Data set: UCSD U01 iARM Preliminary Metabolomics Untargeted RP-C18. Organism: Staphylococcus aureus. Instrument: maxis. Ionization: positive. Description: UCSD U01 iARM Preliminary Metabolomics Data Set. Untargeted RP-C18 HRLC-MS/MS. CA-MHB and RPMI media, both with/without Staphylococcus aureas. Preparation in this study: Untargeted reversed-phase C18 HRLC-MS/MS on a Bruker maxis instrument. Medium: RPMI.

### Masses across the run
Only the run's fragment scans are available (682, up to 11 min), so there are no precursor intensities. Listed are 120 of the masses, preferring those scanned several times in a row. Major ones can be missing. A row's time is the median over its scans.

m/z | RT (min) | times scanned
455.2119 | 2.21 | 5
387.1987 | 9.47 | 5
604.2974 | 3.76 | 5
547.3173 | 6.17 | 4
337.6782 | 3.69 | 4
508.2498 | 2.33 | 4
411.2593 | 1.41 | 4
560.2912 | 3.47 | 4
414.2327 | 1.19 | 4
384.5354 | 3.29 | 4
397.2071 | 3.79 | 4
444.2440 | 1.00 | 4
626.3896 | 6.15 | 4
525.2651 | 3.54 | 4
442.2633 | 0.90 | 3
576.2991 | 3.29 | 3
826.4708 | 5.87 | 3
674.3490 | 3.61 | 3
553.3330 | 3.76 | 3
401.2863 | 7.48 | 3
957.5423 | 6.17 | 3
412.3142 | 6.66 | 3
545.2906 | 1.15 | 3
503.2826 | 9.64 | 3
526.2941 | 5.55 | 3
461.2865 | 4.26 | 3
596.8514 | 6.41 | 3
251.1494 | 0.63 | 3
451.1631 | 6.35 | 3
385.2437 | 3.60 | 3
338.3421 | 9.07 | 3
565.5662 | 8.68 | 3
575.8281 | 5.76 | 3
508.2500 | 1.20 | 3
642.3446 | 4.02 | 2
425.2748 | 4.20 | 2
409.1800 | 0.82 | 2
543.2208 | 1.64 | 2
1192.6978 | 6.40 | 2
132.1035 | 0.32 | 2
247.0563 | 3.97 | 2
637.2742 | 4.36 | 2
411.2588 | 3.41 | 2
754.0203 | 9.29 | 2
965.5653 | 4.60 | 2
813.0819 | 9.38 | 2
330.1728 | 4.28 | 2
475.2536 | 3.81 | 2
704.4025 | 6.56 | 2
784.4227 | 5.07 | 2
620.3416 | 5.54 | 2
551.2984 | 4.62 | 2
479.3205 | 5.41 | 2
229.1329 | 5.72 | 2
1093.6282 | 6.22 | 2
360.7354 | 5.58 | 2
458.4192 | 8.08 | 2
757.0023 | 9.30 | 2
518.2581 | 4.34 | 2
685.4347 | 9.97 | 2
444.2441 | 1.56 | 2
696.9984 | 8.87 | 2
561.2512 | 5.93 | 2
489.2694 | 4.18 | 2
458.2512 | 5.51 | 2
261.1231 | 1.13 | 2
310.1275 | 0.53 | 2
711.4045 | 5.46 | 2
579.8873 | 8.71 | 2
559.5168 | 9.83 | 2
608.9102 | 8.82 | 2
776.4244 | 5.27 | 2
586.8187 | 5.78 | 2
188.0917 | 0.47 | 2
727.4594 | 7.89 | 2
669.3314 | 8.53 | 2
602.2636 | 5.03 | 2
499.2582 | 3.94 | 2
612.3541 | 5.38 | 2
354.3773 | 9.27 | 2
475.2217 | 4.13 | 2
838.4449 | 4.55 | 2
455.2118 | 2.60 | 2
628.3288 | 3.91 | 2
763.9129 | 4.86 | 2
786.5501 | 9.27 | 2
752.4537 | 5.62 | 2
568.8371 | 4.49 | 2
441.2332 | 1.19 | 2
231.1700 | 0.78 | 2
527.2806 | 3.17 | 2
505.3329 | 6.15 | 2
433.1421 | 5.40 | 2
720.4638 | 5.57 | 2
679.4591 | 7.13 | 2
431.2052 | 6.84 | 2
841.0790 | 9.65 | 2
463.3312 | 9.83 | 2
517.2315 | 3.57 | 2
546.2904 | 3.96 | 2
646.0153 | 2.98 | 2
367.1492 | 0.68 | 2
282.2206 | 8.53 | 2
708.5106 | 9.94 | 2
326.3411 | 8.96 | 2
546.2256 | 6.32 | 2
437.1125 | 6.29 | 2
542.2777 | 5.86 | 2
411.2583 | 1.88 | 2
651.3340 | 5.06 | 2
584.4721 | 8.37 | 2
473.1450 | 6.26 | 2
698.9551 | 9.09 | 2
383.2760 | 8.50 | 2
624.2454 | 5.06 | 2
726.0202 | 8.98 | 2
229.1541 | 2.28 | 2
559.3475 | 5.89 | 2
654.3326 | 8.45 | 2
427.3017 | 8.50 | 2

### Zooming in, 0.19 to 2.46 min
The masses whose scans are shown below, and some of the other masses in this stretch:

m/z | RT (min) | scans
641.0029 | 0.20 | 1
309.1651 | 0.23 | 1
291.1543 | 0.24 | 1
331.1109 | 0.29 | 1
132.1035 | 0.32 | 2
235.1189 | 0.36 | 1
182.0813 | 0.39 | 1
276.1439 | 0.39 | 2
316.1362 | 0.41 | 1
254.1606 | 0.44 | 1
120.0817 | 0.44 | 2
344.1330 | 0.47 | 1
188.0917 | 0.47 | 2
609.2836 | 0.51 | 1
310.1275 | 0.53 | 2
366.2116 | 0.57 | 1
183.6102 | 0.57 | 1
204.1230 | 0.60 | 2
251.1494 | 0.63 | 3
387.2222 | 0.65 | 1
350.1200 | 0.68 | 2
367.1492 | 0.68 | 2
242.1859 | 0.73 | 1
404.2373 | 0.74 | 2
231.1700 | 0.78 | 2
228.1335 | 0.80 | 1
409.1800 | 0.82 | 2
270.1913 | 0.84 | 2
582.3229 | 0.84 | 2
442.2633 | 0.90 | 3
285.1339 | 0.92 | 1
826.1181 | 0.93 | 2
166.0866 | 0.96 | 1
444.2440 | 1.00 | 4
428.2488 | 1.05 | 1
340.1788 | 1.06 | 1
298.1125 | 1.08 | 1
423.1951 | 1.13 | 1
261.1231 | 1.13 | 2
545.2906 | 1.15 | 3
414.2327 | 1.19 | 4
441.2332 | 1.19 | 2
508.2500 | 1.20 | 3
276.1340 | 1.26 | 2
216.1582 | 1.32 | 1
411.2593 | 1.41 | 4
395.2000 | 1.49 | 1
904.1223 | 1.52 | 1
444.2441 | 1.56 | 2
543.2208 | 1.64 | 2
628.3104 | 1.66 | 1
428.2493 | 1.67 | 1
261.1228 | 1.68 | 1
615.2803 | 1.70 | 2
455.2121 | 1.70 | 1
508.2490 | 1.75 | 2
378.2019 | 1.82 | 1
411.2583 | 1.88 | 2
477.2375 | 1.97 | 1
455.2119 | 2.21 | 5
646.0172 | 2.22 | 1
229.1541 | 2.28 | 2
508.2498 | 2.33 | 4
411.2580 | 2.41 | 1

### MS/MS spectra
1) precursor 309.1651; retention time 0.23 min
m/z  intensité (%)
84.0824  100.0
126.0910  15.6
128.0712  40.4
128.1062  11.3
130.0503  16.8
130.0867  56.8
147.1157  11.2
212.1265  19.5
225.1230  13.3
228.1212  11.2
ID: Peaks explained: 212.1265 C11H18NO3+, 130.0867 C6H12NO2+, 130.0503 C5H8NO3+, 128.0712 C6H10NO2+, 126.0910 C7H12NO+, 84.0824 C5H10N+. [M+H]+ of C12H24N2O7; best candidate, uncertain: fructosyl-lysine, NC(CCCCNCC(=O)C(O)C(O)C(O)CO)C(=O)O. Estimated probability 0.58. Class: Carboxylic acids and derivatives.
Structure candidates for C12H24N2O7 [M+H]+, most likely first: fructosyl-lysine, NC(CCCCNCC(=O)C(O)C(O)C(O)CO)C(=O)O (0.58) | NC(CCCCNCC1(O)OCC(O)C(O)C1O)C(=O)O (0.03) | none of these (0.39)

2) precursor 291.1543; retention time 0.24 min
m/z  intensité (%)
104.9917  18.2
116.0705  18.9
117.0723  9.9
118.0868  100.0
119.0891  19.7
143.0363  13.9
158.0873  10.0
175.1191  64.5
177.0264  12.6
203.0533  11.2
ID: Ion formula probably C12H23N2O6+. This ion alone may not settle the call. Estimated probability 0.82.

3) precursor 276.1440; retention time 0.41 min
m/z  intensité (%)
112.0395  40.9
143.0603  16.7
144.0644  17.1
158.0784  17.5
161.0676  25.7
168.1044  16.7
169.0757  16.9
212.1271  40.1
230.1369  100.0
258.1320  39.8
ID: Ion formula C12H22NO6+; adduct and structure open. Estimated probability 1.00.
Structure candidates for C12H23NO7 [M+H-H2O]+, most likely first: CC(C)CC(NCC(=O)C(O)C(O)C(O)CO)C(=O)O (0.17) | CC(C)CC(NC(C=O)C(O)C(O)C(O)CO)C(=O)O (0.16) | none of these (0.67)

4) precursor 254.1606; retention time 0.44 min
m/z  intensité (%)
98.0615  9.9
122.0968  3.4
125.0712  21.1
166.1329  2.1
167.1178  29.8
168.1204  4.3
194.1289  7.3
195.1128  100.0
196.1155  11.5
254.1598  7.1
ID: Assigned product ions: 195.1128 C10H15N2O2+, 167.1178 C9H15N2O+. Tentatively Verpacamide A, NC(N)=NCCCC1NC(=O)C2CCCN2C1=O or a related isomer (C11H19N5O2, [M+H]+). Estimated probability 0.58. Class: Carboxylic acids and derivatives.

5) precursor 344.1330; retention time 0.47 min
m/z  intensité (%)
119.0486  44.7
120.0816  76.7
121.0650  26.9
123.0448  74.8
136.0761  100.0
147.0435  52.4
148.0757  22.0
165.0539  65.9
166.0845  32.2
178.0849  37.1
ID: Assigned product ions: 136.0761 C8H10NO+, 120.0816 C8H10N+. Likely formula C15H21NO8 ([M+H]+, ion C15H22NO8+). Estimated probability 0.83.

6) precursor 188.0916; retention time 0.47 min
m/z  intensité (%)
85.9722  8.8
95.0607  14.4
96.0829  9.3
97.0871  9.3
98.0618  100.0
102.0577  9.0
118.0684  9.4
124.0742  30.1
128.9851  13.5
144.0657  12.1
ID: Assigned ions: 144.0657 C6H10NO3+, 98.0618 C5H8NO+. Ion formula probably C8H14NO4+. Estimated probability 0.82.

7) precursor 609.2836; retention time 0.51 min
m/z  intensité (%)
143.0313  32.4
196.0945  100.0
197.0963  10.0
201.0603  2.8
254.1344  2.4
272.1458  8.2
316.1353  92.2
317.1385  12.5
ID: Ion formula probably C24H46N2NaO14+. Estimated probability 0.73. Class: Carboxylic acids and derivatives.

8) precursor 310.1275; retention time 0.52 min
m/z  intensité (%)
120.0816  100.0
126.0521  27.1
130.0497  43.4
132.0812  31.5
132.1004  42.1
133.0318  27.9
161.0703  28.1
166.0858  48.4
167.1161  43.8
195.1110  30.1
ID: Ion formula probably C15H20NO6+. Estimated probability 0.83.

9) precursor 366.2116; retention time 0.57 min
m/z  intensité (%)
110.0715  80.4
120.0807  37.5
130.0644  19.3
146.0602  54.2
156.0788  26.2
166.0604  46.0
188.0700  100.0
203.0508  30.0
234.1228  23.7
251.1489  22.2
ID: Fragments: 166.0604 C7H8N3O2+, 146.0602 C9H8NO+, 120.0807 C8H10N+, 110.0715 C5H8N3+. Tentatively CC(C)CC(N)C(=O)NC(Cc1cnc[nH]1)C(=O)N1CCCC1C(=O)O or a related isomer (C17H27N5O4, [M+H]+). Estimated probability 0.51.
Structure candidates for C17H27N5O4 [M+H]+, most likely first: CC(C)CC(N)C(=O)NC(Cc1cnc[nH]1)C(=O)N1CCCC1C(=O)O (0.19) | CCC(C)C(N)C(=O)NC(Cc1cnc[nH]1)C(=O)N1CCCC1C(=O)O (0.12) | none of these (0.69)

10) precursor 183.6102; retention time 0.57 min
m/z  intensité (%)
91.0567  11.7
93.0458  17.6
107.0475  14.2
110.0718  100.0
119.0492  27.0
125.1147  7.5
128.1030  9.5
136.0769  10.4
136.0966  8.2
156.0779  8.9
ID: No confident formula. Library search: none.

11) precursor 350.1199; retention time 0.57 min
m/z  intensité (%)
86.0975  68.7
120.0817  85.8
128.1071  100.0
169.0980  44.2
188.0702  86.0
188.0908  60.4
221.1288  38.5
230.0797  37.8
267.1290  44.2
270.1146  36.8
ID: Mass differences fit C6H10O5 to 188.0702. Peaks explained: 128.1071 C7H14NO+, 86.0975 C5H12N+. [M+H]+ of C15H18F3NO5; best candidate, uncertain: Befloxatone, COCC1CN(c2ccc(OCCC(O)C(F)(F)F)cc2)C(=O)O1. Estimated probability 0.58.
Structure candidates for C15H18F3NO5 [M+H]+, most likely first: Befloxatone, COCC1CN(c2ccc(OCCC(O)C(F)(F)F)cc2)C(=O)O1 (0.58) | none of these (0.42)

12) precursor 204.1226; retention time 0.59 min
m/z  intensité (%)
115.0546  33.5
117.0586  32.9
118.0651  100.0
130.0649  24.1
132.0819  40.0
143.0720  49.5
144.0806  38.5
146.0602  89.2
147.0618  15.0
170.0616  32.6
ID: No confident formula. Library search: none.

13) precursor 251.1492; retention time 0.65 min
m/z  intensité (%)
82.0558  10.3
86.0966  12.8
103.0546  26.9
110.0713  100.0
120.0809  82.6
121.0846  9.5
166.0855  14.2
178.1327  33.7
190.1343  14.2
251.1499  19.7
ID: Likely formula C12H18N4O2 ([M+H]+, ion C12H19N4O2+). Estimated probability 0.77. Class: Carboxylic acids and derivatives. This scan alone may not settle the call.
Structure candidates for C12H18N4O2 [M+H]+, most likely first: Cyclo(histidyl-leucyl), CC(C)CC1NC(=O)C(Cc2cnc[nH]2)NC1=O (0.31) | none of these (0.69)

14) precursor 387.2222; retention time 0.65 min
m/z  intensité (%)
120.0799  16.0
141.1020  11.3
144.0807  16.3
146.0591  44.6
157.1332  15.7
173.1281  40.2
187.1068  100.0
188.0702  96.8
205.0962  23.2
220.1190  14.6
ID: Likely formula C17H30N4O6 ([M+H]+, ion C17H31N4O6+). This scan alone may not settle the call. Estimated probability 0.89.

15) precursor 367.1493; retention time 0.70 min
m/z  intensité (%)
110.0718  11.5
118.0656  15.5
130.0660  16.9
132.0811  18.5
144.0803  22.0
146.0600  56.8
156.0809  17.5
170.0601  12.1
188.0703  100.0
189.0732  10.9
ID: Assigned product ions: 188.0703 C11H10NO2+, 156.0809 C11H10N+, 146.0600 C9H8NO+, 144.0803 C10H10N+, 132.0811 C9H10N+, 130.0660 C9H8N+. [M+H]+ of C17H22N2O7. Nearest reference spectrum 1-beta-D-Glucopyranosyl-L-tryptophan, NC(Cc1cn(C2OC(CO)C(O)C(O)C2O)c2ccccc12)C(=O)O; the fit is partial, so an isomer is as likely. (Nucleoside and nucleotide analogues)

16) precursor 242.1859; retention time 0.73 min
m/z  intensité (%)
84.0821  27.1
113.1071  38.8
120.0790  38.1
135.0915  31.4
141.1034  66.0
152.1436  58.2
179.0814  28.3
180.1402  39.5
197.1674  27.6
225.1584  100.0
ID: Mass differences fit NH3 to 225.1584. Ion formula C12H24N3O2+; adduct and structure open. This scan alone may not settle the call. Estimated probability 0.95.

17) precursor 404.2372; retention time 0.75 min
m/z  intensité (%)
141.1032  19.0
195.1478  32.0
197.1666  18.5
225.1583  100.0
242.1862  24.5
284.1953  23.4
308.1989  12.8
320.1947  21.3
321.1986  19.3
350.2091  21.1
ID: Mass differences fit 3 H2O to 350.2091, C6H10O5 to 242.1862. No confident formula. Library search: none.

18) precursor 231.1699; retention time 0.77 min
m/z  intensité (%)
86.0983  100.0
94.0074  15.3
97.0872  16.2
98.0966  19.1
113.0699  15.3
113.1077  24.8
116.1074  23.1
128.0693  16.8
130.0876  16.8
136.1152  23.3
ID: Ion formula probably C11H23N2O3+. This scan alone may not settle the call.

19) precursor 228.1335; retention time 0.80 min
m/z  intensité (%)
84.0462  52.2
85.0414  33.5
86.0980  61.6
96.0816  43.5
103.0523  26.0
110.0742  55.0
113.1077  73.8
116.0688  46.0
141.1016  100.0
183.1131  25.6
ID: Mass differences fit CH3NO to 183.1131. Likely formula C10H17N3O3 ([M+H]+, ion C10H18N3O3+). This scan alone may not settle the call. Estimated probability 0.91.
Structure candidates for C10H17N3O3 [M+H]+, most likely first: CC(C)CC1NC(=O)C(CC(N)=O)NC1=O (0.12) | Cordycedipeptide A, CCC(C)C1NC(=O)C(CC(N)=O)NC1=O (0.12) | none of these (0.76)

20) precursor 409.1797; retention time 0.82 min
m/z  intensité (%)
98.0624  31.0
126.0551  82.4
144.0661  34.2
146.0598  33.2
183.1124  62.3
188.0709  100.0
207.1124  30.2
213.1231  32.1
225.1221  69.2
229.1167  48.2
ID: Mass differences fit C6H12O6 to 229.1167. No confident formula. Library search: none.

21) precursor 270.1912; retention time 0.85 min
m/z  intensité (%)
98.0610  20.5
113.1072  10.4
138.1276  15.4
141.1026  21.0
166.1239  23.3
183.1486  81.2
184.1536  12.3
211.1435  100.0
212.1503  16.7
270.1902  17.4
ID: Assigned ions: 212.1503 C9H18N5O+, 166.1239 C10H16NO+, 141.1026 C7H13N2O+, 138.1276 C9H16N+, 113.1072 C6H13N2+, 98.0610 C5H8NO+. Tentatively cyclo(L-Leu-Arg), CC(C)CC1NC(=O)C(CCCNC(=N)N)NC1=O or a related isomer (C12H23N5O2, [M+H]+). Estimated probability 0.59. Class: Carboxylic acids and derivatives.

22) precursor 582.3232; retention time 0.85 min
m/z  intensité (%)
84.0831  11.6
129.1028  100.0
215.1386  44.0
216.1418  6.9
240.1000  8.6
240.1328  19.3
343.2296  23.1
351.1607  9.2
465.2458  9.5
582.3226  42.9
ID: Peaks explained: 351.1607 C11H23N6O7+, 215.1386 C10H19N2O3+, 129.1028 C6H13N2O+. Likely formula C26H43N7O8 ([M+H]+, ion C26H44N7O8+). Estimated probability 0.92.

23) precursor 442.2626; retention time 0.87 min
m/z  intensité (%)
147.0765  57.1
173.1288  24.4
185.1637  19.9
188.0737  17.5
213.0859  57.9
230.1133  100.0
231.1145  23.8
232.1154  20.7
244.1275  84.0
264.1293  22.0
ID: Likely formula C20H35N5O6 ([M+H]+, ion C20H36N5O6+). This scan alone may not settle the call. Estimated probability 0.91.
Structure candidates for C20H35N5O6 [M+H]+, most likely first: CCC(C)C(N)C(=O)NC(C(=O)N1CCCC1C(=O)NC(CC(N)=O)C(=O)O)C(C)C (in silico) (0.07) | CC(C)CC(N)C(=O)NC(C(=O)N1CCCC1C(=O)NC(CC(N)=O)C(=O)O)C(C)C (in silico) (0.03) | none of these (0.90)

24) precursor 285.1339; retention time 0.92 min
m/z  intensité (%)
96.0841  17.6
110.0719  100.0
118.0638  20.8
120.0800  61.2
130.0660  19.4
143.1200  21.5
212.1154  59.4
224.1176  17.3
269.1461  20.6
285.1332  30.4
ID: Tentatively CYCLO(-HIS-PHE), O=C1NC(Cc2cnc[nH]2)C(=O)NC1Cc1ccccc1 or a related isomer (C15H16N4O2, [M+H]+). Estimated probability 0.56. Class: Carboxylic acids and derivatives. This scan alone may not settle the call.

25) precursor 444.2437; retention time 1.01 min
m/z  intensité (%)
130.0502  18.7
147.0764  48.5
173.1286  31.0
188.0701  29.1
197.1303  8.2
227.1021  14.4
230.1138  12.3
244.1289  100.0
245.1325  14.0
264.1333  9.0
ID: Fragment formulas: 244.1289 C10H18N3O4+, 173.1286 C8H17N2O2+, 147.0764 C5H11N2O3+, 130.0502 C5H8NO3+. Likely formula C19H33N5O7 ([M+H]+, ion C19H34N5O7+). Estimated probability 0.95.
Structure candidates for C19H33N5O7 [M+H]+, most likely first: CCC(C)C(NC(=O)C(N)CO)C(=O)N1CCCC1C(=O)NC(CCC(N)=O)C(=O)O (in silico) (0.13) | CC(C)CC(NC(=O)C(N)CO)C(=O)N1CCCC1C(=O)NC(CCC(N)=O)C(=O)O (in silico) (0.06) | none of these (0.81)

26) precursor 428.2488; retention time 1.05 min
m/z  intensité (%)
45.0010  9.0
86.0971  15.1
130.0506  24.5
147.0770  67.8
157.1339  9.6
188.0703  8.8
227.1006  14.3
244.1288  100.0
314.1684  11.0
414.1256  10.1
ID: Likely formula C19H33N5O6 ([M+H]+, ion C19H34N5O6+). This scan alone may not settle the call. Estimated probability 0.89.
Structure candidates for C19H33N5O6 [M+H]+, most likely first: CC(C)CC(NC(=O)C(C)N)C(=O)N1CCCC1C(=O)NC(CCC(N)=O)C(=O)O (in silico) (0.11) | CCC(C)C(NC(=O)C(C)N)C(=O)N1CCCC1C(=O)NC(CCC(N)=O)C(=O)O (in silico) (0.06) | none of these (0.83)

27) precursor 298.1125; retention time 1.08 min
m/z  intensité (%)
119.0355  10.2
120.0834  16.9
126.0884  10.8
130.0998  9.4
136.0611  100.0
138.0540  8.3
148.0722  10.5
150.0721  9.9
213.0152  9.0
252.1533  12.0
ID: Mass differences fit C6H10O5 to 136.0611. No confident formula. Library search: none.

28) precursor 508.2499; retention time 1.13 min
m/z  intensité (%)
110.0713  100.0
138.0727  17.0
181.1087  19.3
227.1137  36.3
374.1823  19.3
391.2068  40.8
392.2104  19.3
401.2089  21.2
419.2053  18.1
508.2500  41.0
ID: Likely formula C22H33N7O7 ([M+H]+, ion C22H34N7O7+). Estimated probability 0.87. Class: Polypeptides. This scan alone may not settle the call.
Structure candidates for C22H33N7O7 [M+H]+, most likely first: CC(C)CC(NC(=O)CNC(=O)C1CCC(=O)N1)C(=O)NC(Cc1cnc[nH]1)C(=O)NC(C)C(=O)O (in silico) (0.06) | CCC(C)C(NC(=O)CNC(=O)C1CCC(=O)N1)C(=O)NC(Cc1cnc[nH]1)C(=O)NC(C)C(=O)O (in silico) (0.04) | none of these (0.90)

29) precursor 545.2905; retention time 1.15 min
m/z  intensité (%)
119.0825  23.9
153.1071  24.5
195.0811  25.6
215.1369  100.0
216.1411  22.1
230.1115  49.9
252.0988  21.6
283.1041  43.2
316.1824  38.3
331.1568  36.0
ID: Likely formula C23H40N6O9 ([M+H]+, ion C23H41N6O9+). This scan alone may not settle the call. Estimated probability 0.87.
Structure candidates for C23H40N6O9 [M+H]+, most likely first: CC(C)C(NC(=O)C1CCCN1C(=O)C(NC(=O)C(CCC(N)=O)NC(=O)C(N)C(C)O)C(C)O)C(=O)O (in silico) (0.15) | none of these (0.85)

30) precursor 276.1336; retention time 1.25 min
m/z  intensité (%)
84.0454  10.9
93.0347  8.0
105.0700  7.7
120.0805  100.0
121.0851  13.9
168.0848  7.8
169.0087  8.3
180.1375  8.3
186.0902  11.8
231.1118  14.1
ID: Mass differences fit CH3NO to 231.1118. Likely formula C14H17N3O3 ([M+H]+, ion C14H18N3O3+). This scan alone may not settle the call. Estimated probability 0.72.

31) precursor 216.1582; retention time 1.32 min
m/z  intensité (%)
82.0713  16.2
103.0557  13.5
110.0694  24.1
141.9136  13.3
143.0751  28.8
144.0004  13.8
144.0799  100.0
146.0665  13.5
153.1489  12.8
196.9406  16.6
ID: No confident formula. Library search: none.

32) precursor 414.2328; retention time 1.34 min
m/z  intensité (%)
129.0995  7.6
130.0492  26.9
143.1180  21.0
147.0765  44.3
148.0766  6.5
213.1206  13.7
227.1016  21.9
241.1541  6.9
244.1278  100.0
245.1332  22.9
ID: Fragments: 213.1206 C5H17N4O5+, 147.0765 C5H11N2O3+, 143.1180 C7H15N2O+, 130.0492 C5H8NO3+. Likely formula C18H31N5O6 ([M+H]+, ion C18H32N5O6+). Estimated probability 0.95. Class: Polypeptides.
Structure candidates for C18H31N5O6 [M+H]+, most likely first: CCC(C)C(NC(=O)CN)C(=O)N1CCCC1C(=O)NC(CCC(N)=O)C(=O)O (in silico) (0.11) | CC(C)CC(NC(=O)CN)C(=O)N1CCCC1C(=O)NC(CCC(N)=O)C(=O)O (in silico) (0.10) | none of these (0.79)

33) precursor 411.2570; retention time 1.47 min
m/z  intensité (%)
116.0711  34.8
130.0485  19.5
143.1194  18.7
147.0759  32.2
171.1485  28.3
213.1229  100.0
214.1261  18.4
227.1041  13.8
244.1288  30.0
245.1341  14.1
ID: By mass alone: 116.0711 C5H10NO2+. No confident formula. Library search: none.

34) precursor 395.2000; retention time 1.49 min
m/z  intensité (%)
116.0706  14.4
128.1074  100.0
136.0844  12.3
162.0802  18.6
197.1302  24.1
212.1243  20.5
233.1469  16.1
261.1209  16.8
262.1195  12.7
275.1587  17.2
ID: Mass differences fit C6H10O5 to 233.1469. By mass alone: 116.0706 C5H10NO2+. Ranked ion formulas (unconfirmed): C20H31N2O4S+, score 0.11. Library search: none.

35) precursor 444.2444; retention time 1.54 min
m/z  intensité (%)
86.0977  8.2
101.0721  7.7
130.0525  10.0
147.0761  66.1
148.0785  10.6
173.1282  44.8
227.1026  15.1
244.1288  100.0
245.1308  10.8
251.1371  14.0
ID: Assigned product ions: 173.1282 C8H17N2O2+, 147.0761 C5H11N2O3+. Likely formula C19H33N5O7 ([M+H]+, ion C19H34N5O7+). Estimated probability 0.95.
Structure candidates for C19H33N5O7 [M+H]+, most likely first: CCC(C)C(NC(=O)C(N)CO)C(=O)N1CCCC1C(=O)NC(CCC(N)=O)C(=O)O (in silico) (0.13) | CC(C)CC(NC(=O)C(N)CO)C(=O)N1CCCC1C(=O)NC(CCC(N)=O)C(=O)O (in silico) (0.06) | none of these (0.81)

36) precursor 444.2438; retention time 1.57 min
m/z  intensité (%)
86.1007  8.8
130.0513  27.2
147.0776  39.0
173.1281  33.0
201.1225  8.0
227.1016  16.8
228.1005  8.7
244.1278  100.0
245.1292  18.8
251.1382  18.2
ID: Likely formula C19H33N5O7 ([M+H]+, ion C19H34N5O7+). This scan alone may not settle the call. Estimated probability 0.81.

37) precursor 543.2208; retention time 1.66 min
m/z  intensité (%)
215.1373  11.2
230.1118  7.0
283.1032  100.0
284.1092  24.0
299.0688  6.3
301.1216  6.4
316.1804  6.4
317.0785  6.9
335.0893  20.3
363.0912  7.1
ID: Ion formula C28H32N4NaO6+; adduct and structure open. This scan alone may not settle the call. Estimated probability 0.96.

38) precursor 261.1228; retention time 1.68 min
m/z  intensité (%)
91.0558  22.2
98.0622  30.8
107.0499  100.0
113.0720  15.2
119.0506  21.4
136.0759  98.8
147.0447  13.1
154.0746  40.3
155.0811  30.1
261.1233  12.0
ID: Assigned product ions: 155.0811 C7H11N2O2+, 136.0759 C8H10NO+, 119.0506 C8H7O+, 107.0499 C7H7O+, 98.0622 C5H8NO+, 91.0558 C7H7+. Tentative: cyclo(tyrosyl-prolyl) (C14H16N2O3, [M+H]+), C1CC2C(=O)NC(Cc3ccc(O)cc3)C(=O)N2C1, or a close isomer. Class: Organic acids and derivatives > Carboxylic acids and derivatives.

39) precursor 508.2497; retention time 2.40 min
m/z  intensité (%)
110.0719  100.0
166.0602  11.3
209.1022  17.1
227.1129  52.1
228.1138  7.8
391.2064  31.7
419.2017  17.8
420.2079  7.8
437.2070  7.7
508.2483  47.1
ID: Likely formula C22H33N7O7 ([M+H]+, ion C22H34N7O7+). Estimated probability 0.91.
Structure candidates for C22H33N7O7 [M+H]+, most likely first: CCC(C)C(NC(=O)CNC(=O)C1CCC(=O)N1)C(=O)NC(Cc1cnc[nH]1)C(=O)NC(C)C(=O)O (in silico) (0.21) | none of these (0.79)

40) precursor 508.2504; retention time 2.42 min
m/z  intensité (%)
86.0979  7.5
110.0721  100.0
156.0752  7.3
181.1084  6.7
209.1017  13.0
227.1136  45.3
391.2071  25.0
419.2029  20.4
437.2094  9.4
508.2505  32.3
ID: Fragment formulas: 437.2094 C20H29N4O7+, 419.2029 C19H27N6O5+, 110.0721 C5H8N3+, 86.0979 C5H12N+. Likely formula C22H33N7O7 ([M+H]+, ion C22H34N7O7+). Estimated probability 0.92. Class: Polypeptides.
Structure candidates for C22H33N7O7 [M+H]+, most likely first: CCC(C)C(NC(=O)CNC(=O)C1CCC(=O)N1)C(=O)NC(Cc1cnc[nH]1)C(=O)NC(C)C(=O)O (in silico) (0.21) | none of these (0.79)

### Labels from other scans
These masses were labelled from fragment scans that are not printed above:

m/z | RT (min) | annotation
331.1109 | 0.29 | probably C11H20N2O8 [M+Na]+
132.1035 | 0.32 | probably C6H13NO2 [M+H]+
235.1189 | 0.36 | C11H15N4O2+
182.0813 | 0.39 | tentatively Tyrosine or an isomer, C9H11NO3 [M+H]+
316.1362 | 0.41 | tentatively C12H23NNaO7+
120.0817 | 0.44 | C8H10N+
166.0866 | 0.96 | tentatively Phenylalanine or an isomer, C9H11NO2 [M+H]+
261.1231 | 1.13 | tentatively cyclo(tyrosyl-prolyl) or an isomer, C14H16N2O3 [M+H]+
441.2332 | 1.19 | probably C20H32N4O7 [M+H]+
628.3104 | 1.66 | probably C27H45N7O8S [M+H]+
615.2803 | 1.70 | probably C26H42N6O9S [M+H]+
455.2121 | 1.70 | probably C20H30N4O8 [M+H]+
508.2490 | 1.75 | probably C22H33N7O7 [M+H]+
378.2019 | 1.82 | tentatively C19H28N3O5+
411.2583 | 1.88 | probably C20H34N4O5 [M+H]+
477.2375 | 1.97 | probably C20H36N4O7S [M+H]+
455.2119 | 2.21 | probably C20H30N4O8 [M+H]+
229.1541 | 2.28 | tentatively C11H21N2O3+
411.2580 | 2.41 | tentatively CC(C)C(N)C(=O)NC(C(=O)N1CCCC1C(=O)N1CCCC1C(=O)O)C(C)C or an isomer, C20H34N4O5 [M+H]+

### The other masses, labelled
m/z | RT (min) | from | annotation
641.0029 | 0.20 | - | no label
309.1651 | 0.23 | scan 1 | tentatively fructosyl-lysine, C12H24N2O7 [M+H]+
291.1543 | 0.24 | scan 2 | tentatively C12H23N2O6+
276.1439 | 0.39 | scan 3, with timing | C12H22NO6+, though it may just be [M+Na]+ of the molecule that gives 254.1606 (tentatively Verpacamide A or an isomer)
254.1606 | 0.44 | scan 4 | tentatively Verpacamide A or an isomer, C11H19N5O2 [M+H]+
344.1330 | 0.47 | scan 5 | probably C15H21NO8 [M+H]+
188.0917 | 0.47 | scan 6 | tentatively C8H14NO4+
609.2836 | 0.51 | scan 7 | tentatively C24H46N2NaO14+
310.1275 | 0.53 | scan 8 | tentatively C15H20NO6+
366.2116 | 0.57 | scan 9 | tentatively CC(C)CC(N)C(=O)NC(Cc1cnc[nH]1)C(=O)N1CCCC1C(=O)O or an isomer, C17H27N5O4 [M+H]+
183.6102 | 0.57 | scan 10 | no label
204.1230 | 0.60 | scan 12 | no label
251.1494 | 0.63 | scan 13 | probably C12H18N4O2 [M+H]+
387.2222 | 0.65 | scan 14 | probably C17H30N4O6 [M+H]+
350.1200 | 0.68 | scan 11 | tentatively Befloxatone, C15H18F3NO5 [M+H]+
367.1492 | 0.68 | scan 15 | tentatively 1-beta-D-Glucopyranosyl-L-tryptophan or an isomer, C17H22N2O7 [M+H]+
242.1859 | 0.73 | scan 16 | probably C12H24N3O2+
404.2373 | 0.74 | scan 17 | no label
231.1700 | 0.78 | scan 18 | tentatively C11H23N2O3+
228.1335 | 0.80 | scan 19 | probably C10H17N3O3 [M+H]+
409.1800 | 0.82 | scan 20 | no label
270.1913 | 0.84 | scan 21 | tentatively cyclo(L-Leu-Arg) or an isomer, C12H23N5O2 [M+H]+
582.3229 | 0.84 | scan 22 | probably C26H43N7O8 [M+H]+
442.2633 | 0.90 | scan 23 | probably C20H35N5O6 [M+H]+
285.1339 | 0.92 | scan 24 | tentatively CYCLO(-HIS-PHE) or an isomer, C15H16N4O2 [M+H]+
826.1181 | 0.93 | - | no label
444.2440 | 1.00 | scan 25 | probably C19H33N5O7 [M+H]+
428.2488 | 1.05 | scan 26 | probably C19H33N5O6 [M+H]+
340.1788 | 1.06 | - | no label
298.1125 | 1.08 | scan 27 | no label
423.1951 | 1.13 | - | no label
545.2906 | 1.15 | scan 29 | probably C23H40N6O9 [M+H]+
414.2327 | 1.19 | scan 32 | probably C18H31N5O6 [M+H]+
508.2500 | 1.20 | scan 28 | probably C22H33N7O7 [M+H]+
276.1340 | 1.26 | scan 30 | probably C14H17N3O3 [M+H]+
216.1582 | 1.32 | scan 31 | no label
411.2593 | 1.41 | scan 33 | no label
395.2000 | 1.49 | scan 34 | no label
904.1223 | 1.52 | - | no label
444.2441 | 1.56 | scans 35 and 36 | probably C19H33N5O7 [M+H]+
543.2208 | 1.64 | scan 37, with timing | probably [2M+Na]+ of the molecule that gives 261.1228 (tentatively cyclo(tyrosyl-prolyl) or an isomer)
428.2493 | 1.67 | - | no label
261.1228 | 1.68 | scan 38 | tentatively cyclo(tyrosyl-prolyl) or an isomer, C14H16N2O3 [M+H]+
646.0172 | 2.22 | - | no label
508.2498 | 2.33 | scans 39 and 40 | probably C22H33N7O7 [M+H]+

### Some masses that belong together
- At 1.68 min, 2 masses probably come from one molecule, tentatively cyclo(tyrosyl-prolyl) or an isomer (C14H16N2O3): 261.1228 [M+H]+ and 543.2208 [2M+Na]+.